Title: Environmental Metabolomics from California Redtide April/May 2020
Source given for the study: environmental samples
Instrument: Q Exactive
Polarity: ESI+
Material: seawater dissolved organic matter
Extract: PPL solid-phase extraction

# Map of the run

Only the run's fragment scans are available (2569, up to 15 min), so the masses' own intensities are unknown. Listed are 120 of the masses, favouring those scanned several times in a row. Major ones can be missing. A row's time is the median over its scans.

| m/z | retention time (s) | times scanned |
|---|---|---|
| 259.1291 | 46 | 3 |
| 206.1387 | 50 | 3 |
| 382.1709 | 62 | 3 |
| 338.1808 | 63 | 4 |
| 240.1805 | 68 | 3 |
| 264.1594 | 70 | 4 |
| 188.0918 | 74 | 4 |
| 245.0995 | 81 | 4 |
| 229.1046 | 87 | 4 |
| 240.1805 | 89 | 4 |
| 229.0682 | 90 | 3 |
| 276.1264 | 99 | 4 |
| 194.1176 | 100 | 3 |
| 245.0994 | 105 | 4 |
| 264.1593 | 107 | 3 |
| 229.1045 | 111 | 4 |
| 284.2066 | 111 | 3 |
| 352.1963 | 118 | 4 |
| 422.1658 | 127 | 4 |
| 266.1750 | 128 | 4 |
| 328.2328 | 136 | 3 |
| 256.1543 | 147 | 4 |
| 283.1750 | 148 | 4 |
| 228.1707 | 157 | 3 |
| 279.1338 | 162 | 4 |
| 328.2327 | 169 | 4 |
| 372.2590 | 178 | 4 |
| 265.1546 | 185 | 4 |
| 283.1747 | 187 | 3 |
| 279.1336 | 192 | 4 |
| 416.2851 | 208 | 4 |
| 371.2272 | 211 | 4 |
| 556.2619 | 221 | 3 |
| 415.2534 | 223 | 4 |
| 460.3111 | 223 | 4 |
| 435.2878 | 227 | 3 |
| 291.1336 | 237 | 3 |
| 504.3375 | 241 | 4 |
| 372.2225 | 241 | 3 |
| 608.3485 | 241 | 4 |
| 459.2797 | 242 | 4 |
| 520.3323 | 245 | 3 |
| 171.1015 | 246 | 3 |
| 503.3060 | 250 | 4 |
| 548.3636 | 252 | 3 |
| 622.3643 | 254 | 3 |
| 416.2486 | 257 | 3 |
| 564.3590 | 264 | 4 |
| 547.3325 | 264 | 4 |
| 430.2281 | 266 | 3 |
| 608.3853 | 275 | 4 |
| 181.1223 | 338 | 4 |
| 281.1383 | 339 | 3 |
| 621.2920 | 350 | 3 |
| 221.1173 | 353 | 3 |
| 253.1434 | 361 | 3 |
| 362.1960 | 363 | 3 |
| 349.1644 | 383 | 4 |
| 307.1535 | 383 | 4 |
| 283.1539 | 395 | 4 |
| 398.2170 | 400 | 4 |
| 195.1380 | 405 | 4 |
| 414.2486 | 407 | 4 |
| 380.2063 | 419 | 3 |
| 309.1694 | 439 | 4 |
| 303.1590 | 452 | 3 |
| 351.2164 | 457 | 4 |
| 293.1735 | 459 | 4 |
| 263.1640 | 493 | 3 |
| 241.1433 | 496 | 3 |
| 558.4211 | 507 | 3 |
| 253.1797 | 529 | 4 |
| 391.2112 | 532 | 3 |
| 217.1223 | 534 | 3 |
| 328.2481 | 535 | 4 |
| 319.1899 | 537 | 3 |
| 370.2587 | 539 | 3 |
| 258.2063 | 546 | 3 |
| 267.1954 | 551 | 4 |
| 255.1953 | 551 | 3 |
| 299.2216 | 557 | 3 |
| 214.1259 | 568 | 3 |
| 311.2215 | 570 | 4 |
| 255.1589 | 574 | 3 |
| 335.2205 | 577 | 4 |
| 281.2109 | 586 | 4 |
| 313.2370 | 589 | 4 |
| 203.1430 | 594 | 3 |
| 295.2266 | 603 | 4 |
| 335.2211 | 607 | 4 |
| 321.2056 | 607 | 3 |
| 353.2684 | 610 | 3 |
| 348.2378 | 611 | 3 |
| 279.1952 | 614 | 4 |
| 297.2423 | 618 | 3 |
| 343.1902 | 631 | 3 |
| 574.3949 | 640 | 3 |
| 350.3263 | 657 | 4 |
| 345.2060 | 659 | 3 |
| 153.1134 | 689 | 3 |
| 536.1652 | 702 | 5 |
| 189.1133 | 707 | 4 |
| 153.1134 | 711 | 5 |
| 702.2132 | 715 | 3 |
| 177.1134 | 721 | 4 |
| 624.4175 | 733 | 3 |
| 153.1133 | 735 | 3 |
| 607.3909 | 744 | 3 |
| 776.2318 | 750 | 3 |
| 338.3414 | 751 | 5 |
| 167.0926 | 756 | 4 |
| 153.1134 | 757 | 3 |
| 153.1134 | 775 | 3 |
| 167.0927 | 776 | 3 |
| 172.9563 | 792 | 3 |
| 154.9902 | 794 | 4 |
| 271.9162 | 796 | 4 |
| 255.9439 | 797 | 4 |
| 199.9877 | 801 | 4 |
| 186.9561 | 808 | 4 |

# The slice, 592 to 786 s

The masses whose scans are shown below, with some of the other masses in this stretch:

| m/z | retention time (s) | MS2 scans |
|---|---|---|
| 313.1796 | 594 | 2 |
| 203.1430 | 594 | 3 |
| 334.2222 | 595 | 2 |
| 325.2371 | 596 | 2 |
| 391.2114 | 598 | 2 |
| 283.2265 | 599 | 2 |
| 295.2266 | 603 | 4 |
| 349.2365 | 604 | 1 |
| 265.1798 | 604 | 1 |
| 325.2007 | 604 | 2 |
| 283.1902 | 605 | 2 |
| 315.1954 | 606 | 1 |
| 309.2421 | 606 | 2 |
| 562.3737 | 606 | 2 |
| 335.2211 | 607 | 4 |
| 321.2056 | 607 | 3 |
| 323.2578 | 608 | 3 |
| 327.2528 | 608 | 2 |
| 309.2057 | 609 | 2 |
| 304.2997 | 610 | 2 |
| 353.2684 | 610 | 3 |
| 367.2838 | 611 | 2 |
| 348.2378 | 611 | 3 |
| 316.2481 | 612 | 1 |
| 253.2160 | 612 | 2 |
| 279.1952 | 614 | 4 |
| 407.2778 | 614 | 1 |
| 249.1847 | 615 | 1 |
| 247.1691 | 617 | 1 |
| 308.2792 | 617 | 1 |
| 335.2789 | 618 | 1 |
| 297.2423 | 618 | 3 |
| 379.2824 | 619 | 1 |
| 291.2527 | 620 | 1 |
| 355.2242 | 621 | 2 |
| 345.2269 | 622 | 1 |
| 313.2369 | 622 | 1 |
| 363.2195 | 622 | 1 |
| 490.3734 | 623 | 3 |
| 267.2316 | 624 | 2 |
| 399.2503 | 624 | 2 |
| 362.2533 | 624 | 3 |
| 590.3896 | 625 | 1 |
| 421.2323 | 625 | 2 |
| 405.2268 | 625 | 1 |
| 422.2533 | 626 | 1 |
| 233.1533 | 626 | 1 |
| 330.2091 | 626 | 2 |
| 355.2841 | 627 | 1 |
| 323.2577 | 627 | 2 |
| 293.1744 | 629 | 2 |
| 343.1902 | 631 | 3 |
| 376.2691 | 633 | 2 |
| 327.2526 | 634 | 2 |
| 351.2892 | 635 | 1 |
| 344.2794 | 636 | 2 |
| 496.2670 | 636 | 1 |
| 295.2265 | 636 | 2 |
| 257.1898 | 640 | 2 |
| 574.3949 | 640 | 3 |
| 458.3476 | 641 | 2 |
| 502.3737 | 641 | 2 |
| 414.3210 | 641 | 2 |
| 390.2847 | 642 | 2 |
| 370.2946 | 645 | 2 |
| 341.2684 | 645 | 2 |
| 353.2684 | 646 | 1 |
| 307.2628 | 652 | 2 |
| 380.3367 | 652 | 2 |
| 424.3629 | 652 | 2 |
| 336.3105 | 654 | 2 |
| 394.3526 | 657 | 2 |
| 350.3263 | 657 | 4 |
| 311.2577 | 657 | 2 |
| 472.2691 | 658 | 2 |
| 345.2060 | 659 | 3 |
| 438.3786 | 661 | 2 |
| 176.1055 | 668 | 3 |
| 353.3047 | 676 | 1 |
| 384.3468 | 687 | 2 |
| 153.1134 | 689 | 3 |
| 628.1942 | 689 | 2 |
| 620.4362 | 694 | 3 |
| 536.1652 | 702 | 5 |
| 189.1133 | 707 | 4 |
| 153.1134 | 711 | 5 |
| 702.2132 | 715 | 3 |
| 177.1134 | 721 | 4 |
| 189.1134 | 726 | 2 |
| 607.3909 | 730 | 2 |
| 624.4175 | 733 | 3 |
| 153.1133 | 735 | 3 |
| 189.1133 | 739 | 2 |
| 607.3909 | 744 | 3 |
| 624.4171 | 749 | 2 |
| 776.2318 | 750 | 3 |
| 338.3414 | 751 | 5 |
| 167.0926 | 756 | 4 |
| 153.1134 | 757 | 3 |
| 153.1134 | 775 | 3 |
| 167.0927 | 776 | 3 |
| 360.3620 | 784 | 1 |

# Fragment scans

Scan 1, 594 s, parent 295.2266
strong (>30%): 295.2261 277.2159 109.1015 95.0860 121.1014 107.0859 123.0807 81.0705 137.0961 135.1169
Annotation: The ion is C18H31O3+. Confidence 1.00.
Peaks:
- m/z 81.0705 C6H9+
- m/z 95.0860 C7H11+
- m/z 107.0859 C8H11+
- m/z 109.1015 C8H13+
- m/z 135.1169 C10H15+
- m/z 137.0961 C9H13O+
- m/z 295.2261 C18H31O3+ precursor

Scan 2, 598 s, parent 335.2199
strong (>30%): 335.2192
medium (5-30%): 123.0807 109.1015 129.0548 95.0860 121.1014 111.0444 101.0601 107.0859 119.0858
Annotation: By mass alone: 129.0548 C6H9O3+, 119.0858 C9H11+, 111.0444 C6H7O2+, 109.1015 C8H13+, 107.0859 C8H11+, 101.0601 C5H9O2+, 95.0860 C7H11+.

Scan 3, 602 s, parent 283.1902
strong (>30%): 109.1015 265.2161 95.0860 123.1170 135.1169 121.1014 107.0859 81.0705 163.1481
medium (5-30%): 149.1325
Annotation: C16H27O4+; most likely C16H26O4 as [M+H]+. No structure assigned. Confidence 0.80.
Peaks:
- m/z 81.0705 C6H9+
- m/z 95.0860 C7H11+
- m/z 107.0859 C8H11+
- m/z 109.1015 C8H13+
- m/z 123.1170 C9H15+
- m/z 135.1169 C10H15+
- m/z 149.1325 C11H17+
- m/z 163.1481 C12H19+

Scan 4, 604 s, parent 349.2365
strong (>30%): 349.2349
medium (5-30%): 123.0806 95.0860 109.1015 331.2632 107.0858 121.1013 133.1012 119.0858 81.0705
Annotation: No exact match. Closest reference: FA 18:2;O3 ([M+H-2H2O]+ 293.2111), shifted by +56.0262 (+C3H4O). That gives C21H33O4+. The scaffold is a hypothesis.
Peaks:
- m/z 81.0705 C6H9+
- m/z 95.0860 C7H11+
- m/z 107.0858 C8H11+
- m/z 109.1015 C8H13+
- m/z 119.0858 C9H11+
- m/z 349.2349 C21H33O4+ precursor

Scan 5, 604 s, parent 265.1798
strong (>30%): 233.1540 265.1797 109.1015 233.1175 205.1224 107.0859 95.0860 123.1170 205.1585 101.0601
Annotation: The ion is C16H25O3+. Confidence 0.97.
Peaks:
- m/z 95.0860 C7H11+
- m/z 101.0601 C5H9O2+
- m/z 107.0859 C8H11+
- m/z 109.1015 C8H13+
- m/z 123.1170 C9H15+
- m/z 205.1224 C13H17O2+ (loss of C3H8O)
- m/z 205.1585 C14H21O+ (loss of C2H4O2)
- m/z 233.1540 C15H21O2+ (loss of CH4O)
- m/z 265.1797 C16H25O3+ precursor

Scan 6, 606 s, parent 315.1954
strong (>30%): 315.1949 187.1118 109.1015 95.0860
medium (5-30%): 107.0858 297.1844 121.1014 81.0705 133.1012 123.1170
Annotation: The ion is C20H27O3+. Confidence 1.00.
Peaks:
- m/z 81.0705 C6H9+
- m/z 95.0860 C7H11+
- m/z 107.0858 C8H11+
- m/z 109.1015 C8H13+
- m/z 123.1170 C9H15+
- m/z 187.1118 C13H15O+
- m/z 315.1949 C20H27O3+ precursor

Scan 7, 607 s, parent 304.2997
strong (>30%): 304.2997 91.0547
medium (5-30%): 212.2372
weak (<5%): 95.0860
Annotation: [M]+ of C21H38N: Benzododecinium, CCCCCCCCCCCC[N+](C)(C)Cc1ccccc1, or an isomer much like it. Confidence 0.97. Class: Benzene and substituted derivatives.
Peaks:
- m/z 91.0547 C7H7+
- m/z 212.2372 C14H30N+ (loss of C7H8)
- m/z 304.2997 C21H38N+ precursor

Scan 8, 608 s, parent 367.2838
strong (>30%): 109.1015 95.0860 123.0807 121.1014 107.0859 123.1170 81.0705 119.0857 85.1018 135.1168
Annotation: The ion is C22H39O4+. Confidence 0.99.
Peaks:
- m/z 81.0705 C6H9+
- m/z 85.1018 C6H13+
- m/z 95.0860 C7H11+
- m/z 107.0859 C8H11+
- m/z 109.1015 C8H13+
- m/z 119.0857 C9H11+
- m/z 123.1170 C9H15+
- m/z 135.1168 C10H15+

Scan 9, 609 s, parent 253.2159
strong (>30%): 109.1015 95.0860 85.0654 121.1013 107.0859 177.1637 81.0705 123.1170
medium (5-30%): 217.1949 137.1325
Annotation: The ion is C16H29O2+. Confidence 1.00. Class: Fatty Acyls.
Peaks:
- m/z 81.0705 C6H9+
- m/z 85.0654 C5H9O+
- m/z 95.0860 C7H11+
- m/z 107.0859 C8H11+
- m/z 109.1015 C8H13+
- m/z 123.1170 C9H15+
- m/z 137.1325 C10H17+
- m/z 177.1637 C13H21+ (loss of C3H8O2)
- m/z 217.1949 C16H25+ (loss of 2 H2O)

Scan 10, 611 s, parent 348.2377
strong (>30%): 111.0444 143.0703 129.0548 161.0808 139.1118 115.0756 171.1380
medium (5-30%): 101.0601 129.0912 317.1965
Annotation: C17H34NO6+; most likely C17H30O6 as [M+NH4]+. No structure assigned. Confidence 0.99. Class: Fatty Acyls.
Peaks:
- m/z 101.0601 C5H9O2+
- m/z 111.0444 C6H7O2+
- m/z 115.0756 C6H11O2+
- m/z 129.0548 C6H9O3+
- m/z 129.0912 C7H13O2+
- m/z 139.1118 C9H15O+
- m/z 143.0703 C7H11O3+
- m/z 161.0808 C7H13O4+
- m/z 171.1380 C10H19O2+
- m/z 317.1965 C16H29O6+ (loss of CH5N)

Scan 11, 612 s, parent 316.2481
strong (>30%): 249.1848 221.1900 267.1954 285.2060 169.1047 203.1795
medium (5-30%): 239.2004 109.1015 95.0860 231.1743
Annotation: C17H34NO4+; most likely C17H30O4 as [M+NH4]+. No structure assigned. Confidence 0.98.
Peaks:
- m/z 95.0860 C7H11+
- m/z 109.1015 C8H13+
- m/z 203.1795 C15H23+
- m/z 221.1900 C15H25O+
- m/z 231.1743 C16H23O+
- m/z 239.2004 C15H27O2+ (loss of C2H7NO2)
- m/z 249.1848 C16H25O2+
- m/z 267.1954 C16H27O3+

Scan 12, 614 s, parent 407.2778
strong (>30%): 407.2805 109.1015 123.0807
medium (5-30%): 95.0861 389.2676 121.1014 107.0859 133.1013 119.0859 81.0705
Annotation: Tentative composition C22H40NaO5+. Another ion of the same compound would help confirm this. Confidence 0.75.
Peaks:
- m/z 81.0705 C6H9+
- m/z 95.0861 C7H11+
- m/z 107.0859 C8H11+
- m/z 109.1015 C8H13+
- m/z 119.0859 C9H11+
- m/z 389.2676 C22H38NaO4+ (loss of H2O)
- m/z 407.2805 C22H40NaO5+ precursor

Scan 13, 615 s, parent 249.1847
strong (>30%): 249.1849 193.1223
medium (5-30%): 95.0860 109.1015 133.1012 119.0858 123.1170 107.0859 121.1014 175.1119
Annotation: The ion is C16H25O2+. Confidence 1.00.
Peaks:
- m/z 95.0860 C7H11+
- m/z 107.0859 C8H11+
- m/z 109.1015 C8H13+
- m/z 119.0858 C9H11+
- m/z 123.1170 C9H15+
- m/z 175.1119 C12H15O+ (loss of C4H10O)
- m/z 193.1223 C12H17O2+ (loss of C4H8)
- m/z 249.1849 C16H25O2+ precursor

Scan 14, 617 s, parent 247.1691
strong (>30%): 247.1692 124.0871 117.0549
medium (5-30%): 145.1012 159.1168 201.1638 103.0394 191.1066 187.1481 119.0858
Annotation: The ion is C16H23O2+. Confidence 1.00.
Peaks:
- m/z 119.0858 C9H11+
- m/z 159.1168 C12H15+ (loss of C4H8O2)
- m/z 187.1481 C14H19+ (loss of C2H4O2)
- m/z 191.1066 C12H15O2+ (loss of C4H8)
- m/z 201.1638 C15H21+ (loss of CH2O2)
- m/z 247.1692 C16H23O2+ precursor

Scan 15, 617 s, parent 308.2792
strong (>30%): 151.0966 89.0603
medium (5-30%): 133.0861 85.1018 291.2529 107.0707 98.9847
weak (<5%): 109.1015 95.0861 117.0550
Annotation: Tentatively 2-[2-(2-decoxyethoxy)ethoxy]ethanol, CCCCCCCCCCOCCOCCOCCO or a related isomer (C16H34O4, [M+NH4]+). Confidence 0.56. Class: Organooxygen compounds.
Peaks:
- m/z 85.1018 C6H13+
- m/z 107.0707 C4H11O3+
- m/z 151.0966 C6H15O4+

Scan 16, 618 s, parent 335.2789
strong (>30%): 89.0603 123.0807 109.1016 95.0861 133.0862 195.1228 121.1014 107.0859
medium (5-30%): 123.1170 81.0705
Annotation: C18H39O5+; most likely C18H38O5 as [M+H]+. No structure assigned. Confidence 0.94. Class: Organooxygen compounds.
Peaks:
- m/z 81.0705 C6H9+
- m/z 95.0861 C7H11+
- m/z 107.0859 C8H11+
- m/z 109.1016 C8H13+
- m/z 123.1170 C9H15+
- m/z 195.1228 C8H19O5+
Possible structures for C18H38O5 [M+H]+ (probability):
- 2-[2-[2-(2-decoxyethoxy)ethoxy]ethoxy]ethanol, CCCCCCCCCCOCCOCCOCCOCCO, p=0.28
- other, p=0.72

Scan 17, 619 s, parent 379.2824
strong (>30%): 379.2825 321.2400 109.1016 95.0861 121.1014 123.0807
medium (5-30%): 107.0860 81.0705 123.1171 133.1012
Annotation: By mass alone: 123.1171 C9H15+, 109.1016 C8H13+, 107.0860 C8H11+, 95.0861 C7H11+, 81.0705 C6H9+.

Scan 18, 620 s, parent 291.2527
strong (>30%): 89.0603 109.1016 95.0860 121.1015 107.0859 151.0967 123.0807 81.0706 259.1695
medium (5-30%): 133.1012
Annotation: Comes out with scan 15, and together they fit one molecule, C16H34O4, as [M+NH4]+ there and [M+H]+ here. Tentatively 2-[2-(2-decoxyethoxy)ethoxy]ethanol, CCCCCCCCCCOCCOCCOCCO or a related isomer (C16H34O4, [M+H]+). Confidence 0.50.
Peaks:
- m/z 81.0706 C6H9+
- m/z 95.0860 C7H11+
- m/z 107.0859 C8H11+
- m/z 109.1016 C8H13+
- m/z 151.0967 C6H15O4+
Possible structures for C16H34O4 [M+H]+ (probability):
- 2-[2-(2-decoxyethoxy)ethoxy]ethanol, CCCCCCCCCCOCCOCCOCCO, p=0.27
- other, p=0.73

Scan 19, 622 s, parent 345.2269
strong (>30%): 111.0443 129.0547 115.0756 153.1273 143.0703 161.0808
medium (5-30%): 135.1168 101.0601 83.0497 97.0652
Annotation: C18H33O6+; most likely C18H32O6 as [M+H]+. No structure assigned. Confidence 1.00. Class: Fatty Acyls.
Peaks:
- m/z 83.0497 C5H7O+
- m/z 97.0652 C6H9O+
- m/z 101.0601 C5H9O2+
- m/z 111.0443 C6H7O2+
- m/z 115.0756 C6H11O2+
- m/z 129.0547 C6H9O3+
- m/z 135.1168 C10H15+
- m/z 143.0703 C7H11O3+
- m/z 153.1273 C10H17O+
- m/z 161.0808 C7H13O4+

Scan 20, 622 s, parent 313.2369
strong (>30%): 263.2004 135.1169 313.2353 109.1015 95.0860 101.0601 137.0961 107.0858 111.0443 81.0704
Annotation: By mass alone: 137.0961 C9H13O+, 135.1169 C10H15+, 111.0443 C6H7O2+, 109.1015 C8H13+, 107.0858 C8H11+, 101.0601 C5H9O2+, 95.0860 C7H11+, 81.0704 C6H9+.

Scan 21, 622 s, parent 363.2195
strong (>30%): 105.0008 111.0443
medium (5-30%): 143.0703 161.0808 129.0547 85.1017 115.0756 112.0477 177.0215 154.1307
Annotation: C18H35O5S+; most likely C18H34O5S as [M+H]+. No structure assigned. Confidence 0.91. Class: Carboxylic acids and derivatives. A better scan would help confirm this.
Peaks:
- m/z 85.1017 C6H13+
- m/z 105.0008 C3H5O2S+
- m/z 111.0443 C6H7O2+
- m/z 115.0756 C6H11O2+
- m/z 129.0547 C6H9O3+
- m/z 143.0703 C7H11O3+
- m/z 161.0808 C7H13O4+
- m/z 177.0215 C6H9O4S+
Possible structures for C18H34O5S [M+H]+ (probability):
- CCCCCCCCCCCCOC(=O)CCS(=O)CCC(=O)O (in silico), p=0.11
- other, p=0.89

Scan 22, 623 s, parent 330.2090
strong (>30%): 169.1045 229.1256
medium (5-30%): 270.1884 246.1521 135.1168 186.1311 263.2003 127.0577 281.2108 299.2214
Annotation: C17H32NO3S+; most likely C17H31NO3S as [M+H]+. No structure assigned. Confidence 0.91.
Peaks:
- m/z 127.0577 C7H11S+
- m/z 135.1168 C10H15+
- m/z 169.1045 C10H17S+
- m/z 186.1311 C10H20NS+
- m/z 229.1256 C12H21O2S+
- m/z 246.1521 C12H24NO2S+ (loss of C5H8O)

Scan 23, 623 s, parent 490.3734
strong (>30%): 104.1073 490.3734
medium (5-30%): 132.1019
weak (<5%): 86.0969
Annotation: [M+H]+ of C26H51NO7; probably LDGCC 16:0, CCCCCCCCCCCCCCCC(=O)OCC(O)COC(OCC[N+](C)(C)C)C(=O)[O-] or a near isomer. Confidence 0.84.
Peaks:
- m/z 104.1073 C5H14NO+
- m/z 132.1019 C6H14NO2+
- m/z 490.3734 C26H52NO7+ precursor

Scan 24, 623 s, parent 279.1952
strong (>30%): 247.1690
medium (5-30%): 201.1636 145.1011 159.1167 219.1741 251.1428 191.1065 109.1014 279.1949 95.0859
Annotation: The ion is C17H27O3+.

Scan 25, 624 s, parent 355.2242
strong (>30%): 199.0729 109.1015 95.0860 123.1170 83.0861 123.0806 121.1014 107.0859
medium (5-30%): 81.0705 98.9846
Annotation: C16H36O6P+; most likely C16H35O6P as [M+H]+. No structure assigned. Confidence 0.78.
Peaks:
- m/z 81.0705 C6H9+
- m/z 83.0861 C6H11+
- m/z 95.0860 C7H11+
- m/z 98.9846 H4O4P+
- m/z 107.0859 C8H11+
- m/z 109.1015 C8H13+
- m/z 123.1170 C9H15+
- m/z 199.0729 C6H16O5P+
Possible structures for C16H35O6P [M+H]+ (probability):
- CCCCOCCOP(=O)(OCCCC)OCCOCCCC (in silico), p=0.21
- other, p=0.79

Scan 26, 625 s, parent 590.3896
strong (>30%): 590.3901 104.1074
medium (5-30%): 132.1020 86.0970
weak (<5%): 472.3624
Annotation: Ranked ion formulas (unconfirmed): C30H56NO10+ 0.81. By mass alone: 132.1020 C6H14NO2+, 104.1074 C5H14NO+, 86.0970 C5H12N+. Commonly read as 104.1074 (choline), though other structures fit.

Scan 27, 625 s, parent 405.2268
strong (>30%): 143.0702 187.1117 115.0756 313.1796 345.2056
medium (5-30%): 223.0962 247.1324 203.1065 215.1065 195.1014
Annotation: C23H33O6+; most likely C23H32O6 as [M+H]+. No structure assigned. Confidence 0.85.
Peaks:
- m/z 115.0756 C6H11O2+
- m/z 143.0702 C7H11O3+
- m/z 187.1117 C13H15O+
- m/z 195.1014 C11H15O3+
- m/z 203.1065 C13H15O2+
- m/z 215.1065 C14H15O2+

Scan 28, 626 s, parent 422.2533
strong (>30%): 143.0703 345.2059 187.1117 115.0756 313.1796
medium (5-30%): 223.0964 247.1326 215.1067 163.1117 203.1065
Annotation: Comes out with scan 27, and together they fit one molecule, C23H32O6, as [M+H]+ there and [M+NH4]+ here. The ion is then C23H36NO6+.
Peaks:
- m/z 115.0756 C6H11O2+
- m/z 143.0703 C7H11O3+
- m/z 163.1117 C11H15O+
- m/z 187.1117 C13H15O+
- m/z 203.1065 C13H15O2+
- m/z 215.1067 C14H15O2+
- m/z 223.0964 C12H15O4+

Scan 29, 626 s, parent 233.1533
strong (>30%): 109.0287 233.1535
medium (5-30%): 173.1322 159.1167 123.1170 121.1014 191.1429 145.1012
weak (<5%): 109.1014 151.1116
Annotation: The ion is C15H21O2+. Confidence 1.00.
Peaks:
- m/z 109.0287 C6H5O2+
- m/z 109.1014 C8H13+
- m/z 123.1170 C9H15+
- m/z 151.1116 C10H15O+ (loss of C5H6O)
- m/z 159.1167 C12H15+ (loss of C3H6O2)
- m/z 173.1322 C13H17+ (loss of C2H4O2)
- m/z 191.1429 C13H19O+ (loss of C2H2O)
- m/z 233.1535 C15H21O2+ precursor

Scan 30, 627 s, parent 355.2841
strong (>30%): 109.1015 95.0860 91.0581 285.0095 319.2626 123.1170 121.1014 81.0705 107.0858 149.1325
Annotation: C21H39O4+; most likely C21H38O4 as [M+H]+. No structure assigned. Confidence 0.83.
Peaks:
- m/z 81.0705 C6H9+
- m/z 95.0860 C7H11+
- m/z 107.0858 C8H11+
- m/z 109.1015 C8H13+
- m/z 123.1170 C9H15+
- m/z 149.1325 C11H17+

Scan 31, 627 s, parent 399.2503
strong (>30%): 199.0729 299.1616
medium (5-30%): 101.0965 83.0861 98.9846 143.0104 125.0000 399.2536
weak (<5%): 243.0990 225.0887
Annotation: Likely Tri(butoxyethyl)phosphate, CCCCOCCOP(=O)(OCCOCCCC)OCCOCCCC (C18H39O7P, [M+H]+). Confidence 0.90. Class: Organic phosphoric acids and derivatives.
Peaks:
- m/z 83.0861 C6H11+
- m/z 98.9846 H4O4P+
- m/z 101.0965 C6H13O+ from *CCOCCCC
- m/z 125.0000 C2H6O4P+
- m/z 143.0104 C2H8O5P+
- m/z 199.0729 C6H16O5P+
- m/z 399.2536 C18H40O7P+ precursor
Possible structures for C18H39O7P [M+H]+ (probability):
- Tri(butoxyethyl)phosphate, CCCCOCCOP(=O)(OCCOCCCC)OCCOCCCC, p=0.90
- other, p=0.10

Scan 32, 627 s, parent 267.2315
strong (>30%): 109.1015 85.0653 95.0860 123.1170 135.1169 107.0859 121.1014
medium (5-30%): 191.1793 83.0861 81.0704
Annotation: C17H31O2+; most likely C17H30O2 as [M+H]+. No structure assigned. Confidence 0.80.
Peaks:
- m/z 81.0704 C6H9+
- m/z 83.0861 C6H11+
- m/z 85.0653 C5H9O+
- m/z 95.0860 C7H11+
- m/z 107.0859 C8H11+
- m/z 109.1015 C8H13+
- m/z 123.1170 C9H15+
- m/z 135.1169 C10H15+
- m/z 191.1793 C14H23+ (loss of C3H8O2)

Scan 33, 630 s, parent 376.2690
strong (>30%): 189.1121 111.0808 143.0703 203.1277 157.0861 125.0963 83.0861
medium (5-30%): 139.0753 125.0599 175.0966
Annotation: C19H38NO6+; most likely C19H34O6 as [M+NH4]+. No structure assigned. Confidence 0.87.
Peaks:
- m/z 83.0861 C6H11+
- m/z 111.0808 C7H11O+
- m/z 125.0599 C7H9O2+
- m/z 125.0963 C8H13O+
- m/z 139.0753 C8H11O2+
- m/z 143.0703 C7H11O3+
- m/z 157.0861 C8H13O3+
- m/z 175.0966 C8H15O4+
- m/z 189.1121 C9H17O4+
- m/z 203.1277 C10H19O4+

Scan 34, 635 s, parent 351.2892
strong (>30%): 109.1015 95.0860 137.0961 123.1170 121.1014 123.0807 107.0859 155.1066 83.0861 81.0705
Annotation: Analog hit: FA 18:2;O | [M+H]+ | delta +54.0470 | +C4H6. So [M+H]+ of C22H38O3. The link is tentative.
Peaks:
- m/z 81.0705 C6H9+
- m/z 83.0861 C6H11+
- m/z 95.0860 C7H11+
- m/z 107.0859 C8H11+
- m/z 109.1015 C8H13+
- m/z 123.1170 C9H15+
- m/z 137.0961 C9H13O+

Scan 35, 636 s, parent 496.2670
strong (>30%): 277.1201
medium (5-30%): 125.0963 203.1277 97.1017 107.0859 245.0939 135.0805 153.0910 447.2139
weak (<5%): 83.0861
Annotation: C23H43ClNO8+; most likely C23H39ClO8 as [M+NH4]+. No structure assigned. Confidence 0.78. Class: Carboxylic acids and derivatives.
Peaks:
- m/z 83.0861 C6H11+
- m/z 97.1017 C7H13+
- m/z 107.0859 C8H11+
- m/z 125.0963 C8H13O+
- m/z 153.0910 C9H13O2+
- m/z 203.1277 C10H19O4+
- m/z 245.0939 C12H18ClO3+
- m/z 277.1201 C13H22ClO4+

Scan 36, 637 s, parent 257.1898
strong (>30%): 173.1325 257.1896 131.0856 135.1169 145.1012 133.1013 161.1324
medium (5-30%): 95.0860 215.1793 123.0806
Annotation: The ion is C18H25O+. Confidence 1.00.
Peaks:
- m/z 95.0860 C7H11+
- m/z 131.0856 C10H11+
- m/z 135.1169 C10H15+
- m/z 161.1324 C12H17+ (loss of C6H8O)
- m/z 173.1325 C13H17+ (loss of C5H8O)
- m/z 215.1793 C16H23+ (loss of C2H2O)
- m/z 257.1896 C18H25O+ precursor

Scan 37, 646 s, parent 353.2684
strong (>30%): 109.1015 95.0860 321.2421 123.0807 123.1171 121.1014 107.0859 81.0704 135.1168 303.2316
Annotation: C21H37O4+; most likely C21H36O4 as [M+H]+. No structure assigned. Confidence 0.73.
Peaks:
- m/z 81.0704 C6H9+
- m/z 95.0860 C7H11+
- m/z 107.0859 C8H11+
- m/z 109.1015 C8H13+
- m/z 123.1171 C9H15+
- m/z 135.1168 C10H15+

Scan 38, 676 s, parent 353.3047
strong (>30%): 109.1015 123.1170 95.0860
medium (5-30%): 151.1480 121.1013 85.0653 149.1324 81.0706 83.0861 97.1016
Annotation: C22H41O3+; most likely C22H40O3 as [M+H]+. No structure assigned. Confidence 0.78.
Peaks:
- m/z 81.0706 C6H9+
- m/z 83.0861 C6H11+
- m/z 85.0653 C5H9O+
- m/z 95.0860 C7H11+
- m/z 97.1016 C7H13+
- m/z 109.1015 C8H13+
- m/z 123.1170 C9H15+
- m/z 149.1324 C11H17+
- m/z 151.1480 C11H19+

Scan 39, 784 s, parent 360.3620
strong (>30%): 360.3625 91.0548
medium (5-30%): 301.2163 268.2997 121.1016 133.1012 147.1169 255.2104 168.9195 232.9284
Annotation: C25H46N+; most likely C25H46N as [M]+. No structure assigned.

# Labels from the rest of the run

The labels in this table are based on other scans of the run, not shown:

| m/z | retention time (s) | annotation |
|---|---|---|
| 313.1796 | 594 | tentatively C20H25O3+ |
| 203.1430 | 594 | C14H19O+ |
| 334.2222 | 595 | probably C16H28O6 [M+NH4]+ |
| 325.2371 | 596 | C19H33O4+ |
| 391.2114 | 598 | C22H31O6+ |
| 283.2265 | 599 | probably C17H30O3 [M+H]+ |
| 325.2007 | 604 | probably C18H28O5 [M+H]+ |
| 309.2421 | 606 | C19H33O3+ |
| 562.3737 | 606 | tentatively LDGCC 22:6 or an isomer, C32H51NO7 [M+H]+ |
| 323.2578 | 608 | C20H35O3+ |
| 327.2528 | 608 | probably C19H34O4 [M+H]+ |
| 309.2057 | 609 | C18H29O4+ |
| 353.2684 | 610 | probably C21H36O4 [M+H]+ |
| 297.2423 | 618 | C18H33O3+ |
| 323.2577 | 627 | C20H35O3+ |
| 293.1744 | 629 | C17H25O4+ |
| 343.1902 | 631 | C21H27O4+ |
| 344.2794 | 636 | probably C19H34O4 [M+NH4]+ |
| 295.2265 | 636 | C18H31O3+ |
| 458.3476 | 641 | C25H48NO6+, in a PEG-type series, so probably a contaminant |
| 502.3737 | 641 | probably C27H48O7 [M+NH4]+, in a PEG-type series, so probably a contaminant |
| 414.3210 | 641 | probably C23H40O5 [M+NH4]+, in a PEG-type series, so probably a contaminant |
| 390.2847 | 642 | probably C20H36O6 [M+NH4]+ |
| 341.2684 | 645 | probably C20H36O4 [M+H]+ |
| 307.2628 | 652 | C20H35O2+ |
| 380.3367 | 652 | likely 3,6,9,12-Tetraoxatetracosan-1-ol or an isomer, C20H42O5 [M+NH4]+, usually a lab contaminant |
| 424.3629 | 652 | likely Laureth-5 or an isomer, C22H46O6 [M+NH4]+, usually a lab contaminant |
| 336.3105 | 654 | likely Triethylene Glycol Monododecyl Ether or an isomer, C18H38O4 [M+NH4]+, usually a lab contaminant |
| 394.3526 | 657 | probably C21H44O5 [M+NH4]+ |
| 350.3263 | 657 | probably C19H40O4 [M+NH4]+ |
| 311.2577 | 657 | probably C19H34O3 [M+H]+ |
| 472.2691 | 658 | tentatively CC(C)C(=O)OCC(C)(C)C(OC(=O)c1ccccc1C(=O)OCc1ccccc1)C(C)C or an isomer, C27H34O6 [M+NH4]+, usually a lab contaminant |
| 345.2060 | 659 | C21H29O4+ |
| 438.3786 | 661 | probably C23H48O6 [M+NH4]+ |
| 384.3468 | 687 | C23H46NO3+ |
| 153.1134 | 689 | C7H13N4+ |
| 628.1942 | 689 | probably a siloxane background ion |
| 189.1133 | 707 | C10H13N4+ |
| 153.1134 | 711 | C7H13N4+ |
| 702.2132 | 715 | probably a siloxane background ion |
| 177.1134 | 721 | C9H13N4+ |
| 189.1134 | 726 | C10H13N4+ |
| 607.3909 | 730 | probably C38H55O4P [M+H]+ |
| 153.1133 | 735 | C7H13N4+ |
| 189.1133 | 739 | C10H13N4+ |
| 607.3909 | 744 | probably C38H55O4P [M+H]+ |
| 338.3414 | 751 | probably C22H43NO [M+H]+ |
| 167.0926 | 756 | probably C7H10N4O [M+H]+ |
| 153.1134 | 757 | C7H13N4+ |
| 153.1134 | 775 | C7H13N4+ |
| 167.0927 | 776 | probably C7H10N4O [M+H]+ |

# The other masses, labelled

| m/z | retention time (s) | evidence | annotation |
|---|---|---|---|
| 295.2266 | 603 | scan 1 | C18H31O3+ |
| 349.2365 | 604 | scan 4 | C21H33O4+ |
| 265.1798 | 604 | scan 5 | C16H25O3+ |
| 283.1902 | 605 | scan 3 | probably C16H26O4 [M+H]+ |
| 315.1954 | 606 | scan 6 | C20H27O3+ |
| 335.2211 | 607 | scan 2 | unknown |
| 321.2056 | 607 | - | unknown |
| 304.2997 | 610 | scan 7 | Benzododecinium or an isomer, C21H38N [M]+, usually a lab contaminant |
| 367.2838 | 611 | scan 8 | C22H39O4+ |
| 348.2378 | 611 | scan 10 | probably C17H30O6 [M+NH4]+ |
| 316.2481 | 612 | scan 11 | probably C17H30O4 [M+NH4]+ |
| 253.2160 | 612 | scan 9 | C16H29O2+ |
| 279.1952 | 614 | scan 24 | probably C17H27O3+ |
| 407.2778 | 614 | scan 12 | tentatively C22H40NaO5+ |
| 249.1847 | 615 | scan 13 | C16H25O2+ |
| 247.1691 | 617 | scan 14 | C16H23O2+ |
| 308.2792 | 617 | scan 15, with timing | probably [M+NH4]+ of the molecule that gives 291.2527 (tentatively 2-[2-(2-decoxyethoxy)ethoxy]ethanol or an isomer), usually a lab contaminant |
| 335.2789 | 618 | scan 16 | probably C18H38O5 [M+H]+ |
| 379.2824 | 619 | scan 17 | unknown |
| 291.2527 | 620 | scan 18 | tentatively 2-[2-(2-decoxyethoxy)ethoxy]ethanol or an isomer, C16H34O4 [M+H]+, usually a lab contaminant |
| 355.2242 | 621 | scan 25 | probably C16H35O6P [M+H]+ |
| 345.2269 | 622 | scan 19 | probably C18H32O6 [M+H]+ |
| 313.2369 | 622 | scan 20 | unknown |
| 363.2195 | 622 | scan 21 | probably C18H34O5S [M+H]+ |
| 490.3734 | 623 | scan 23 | likely LDGCC 16:0 or an isomer, C26H51NO7 [M+H]+ |
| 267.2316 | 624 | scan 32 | probably C17H30O2 [M+H]+ |
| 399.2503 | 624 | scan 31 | likely Tri(butoxyethyl)phosphate, C18H39O7P [M+H]+, usually a lab contaminant |
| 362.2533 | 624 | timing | probably [M+NH4]+ of the molecule that gives 345.2269 (C18H32O6) |
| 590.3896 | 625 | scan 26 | unknown |
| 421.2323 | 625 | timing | probably [M+Na]+ of the molecule that gives 399.2503 (likely Tri(butoxyethyl)phosphate), usually a lab contaminant |
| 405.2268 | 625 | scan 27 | probably C23H32O6 [M+H]+ |
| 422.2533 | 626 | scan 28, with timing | probably [M+NH4]+ of the molecule that gives 405.2268 (C23H32O6) |
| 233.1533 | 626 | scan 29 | C15H21O2+ |
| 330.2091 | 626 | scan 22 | probably C17H31NO3S [M+H]+ |
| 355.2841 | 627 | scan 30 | probably C21H38O4 [M+H]+ |
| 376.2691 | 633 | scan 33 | probably C19H34O6 [M+NH4]+ |
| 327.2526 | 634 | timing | probably [M+H]+ of the molecule that gives 344.2794 (C19H34O4) |
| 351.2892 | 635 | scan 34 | probably C22H38O3 [M+H]+ |
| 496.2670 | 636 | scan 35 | probably C23H39ClO8 [M+NH4]+ |
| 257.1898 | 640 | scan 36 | C18H25O+ |
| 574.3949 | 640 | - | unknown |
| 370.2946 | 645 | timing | probably [M+NH4]+ of the molecule that gives 353.2684 (C21H36O4) |
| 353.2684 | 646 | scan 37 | probably C21H36O4 [M+H]+ |
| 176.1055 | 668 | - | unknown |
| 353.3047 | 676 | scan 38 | probably C22H40O3 [M+H]+ |
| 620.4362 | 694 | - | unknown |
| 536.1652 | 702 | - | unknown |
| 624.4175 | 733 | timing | probably [M+NH4]+ of the molecule that gives 607.3909 (C38H55O4P) |
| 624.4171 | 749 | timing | probably [M+NH4]+ of the molecule that gives 607.3909 (C38H55O4P) |
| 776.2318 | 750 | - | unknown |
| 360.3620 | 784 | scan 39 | probably C25H46N [M]+ |

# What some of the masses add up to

- At 620 s, 2 masses probably come from one molecule, tentatively 2-[2-(2-decoxyethoxy)ethoxy]ethanol or an isomer (C16H34O4), usually a lab contaminant: 291.2527 [M+H]+ and 308.2792 [M+NH4]+.
- At 622 s, 2 masses probably come from one molecule, C18H32O6: 345.2269 [M+H]+ and 362.2533 [M+NH4]+.
- At 624 s, 2 masses probably come from one molecule, likely Tri(butoxyethyl)phosphate (C18H39O7P), usually a lab contaminant: 399.2503 [M+H]+ and 421.2323 [M+Na]+.
- At 625 s, 2 masses probably come from one molecule, C23H32O6: 405.2268 [M+H]+ and 422.2533 [M+NH4]+.
- At 636 s, 2 masses probably come from one molecule, C19H34O4: 344.2794 [M+NH4]+ and 327.2526 [M+H]+.
- At 646 s, 2 masses probably come from one molecule, C21H36O4: 353.2684 [M+H]+ and 370.2946 [M+NH4]+.
- At 730 s, 2 masses probably come from one molecule, C38H55O4P: 607.3909 [M+H]+ and 624.4175 [M+NH4]+.
- At 744 s, 2 masses probably come from one molecule, C38H55O4P: 607.3909 [M+H]+ and 624.4171 [M+NH4]+.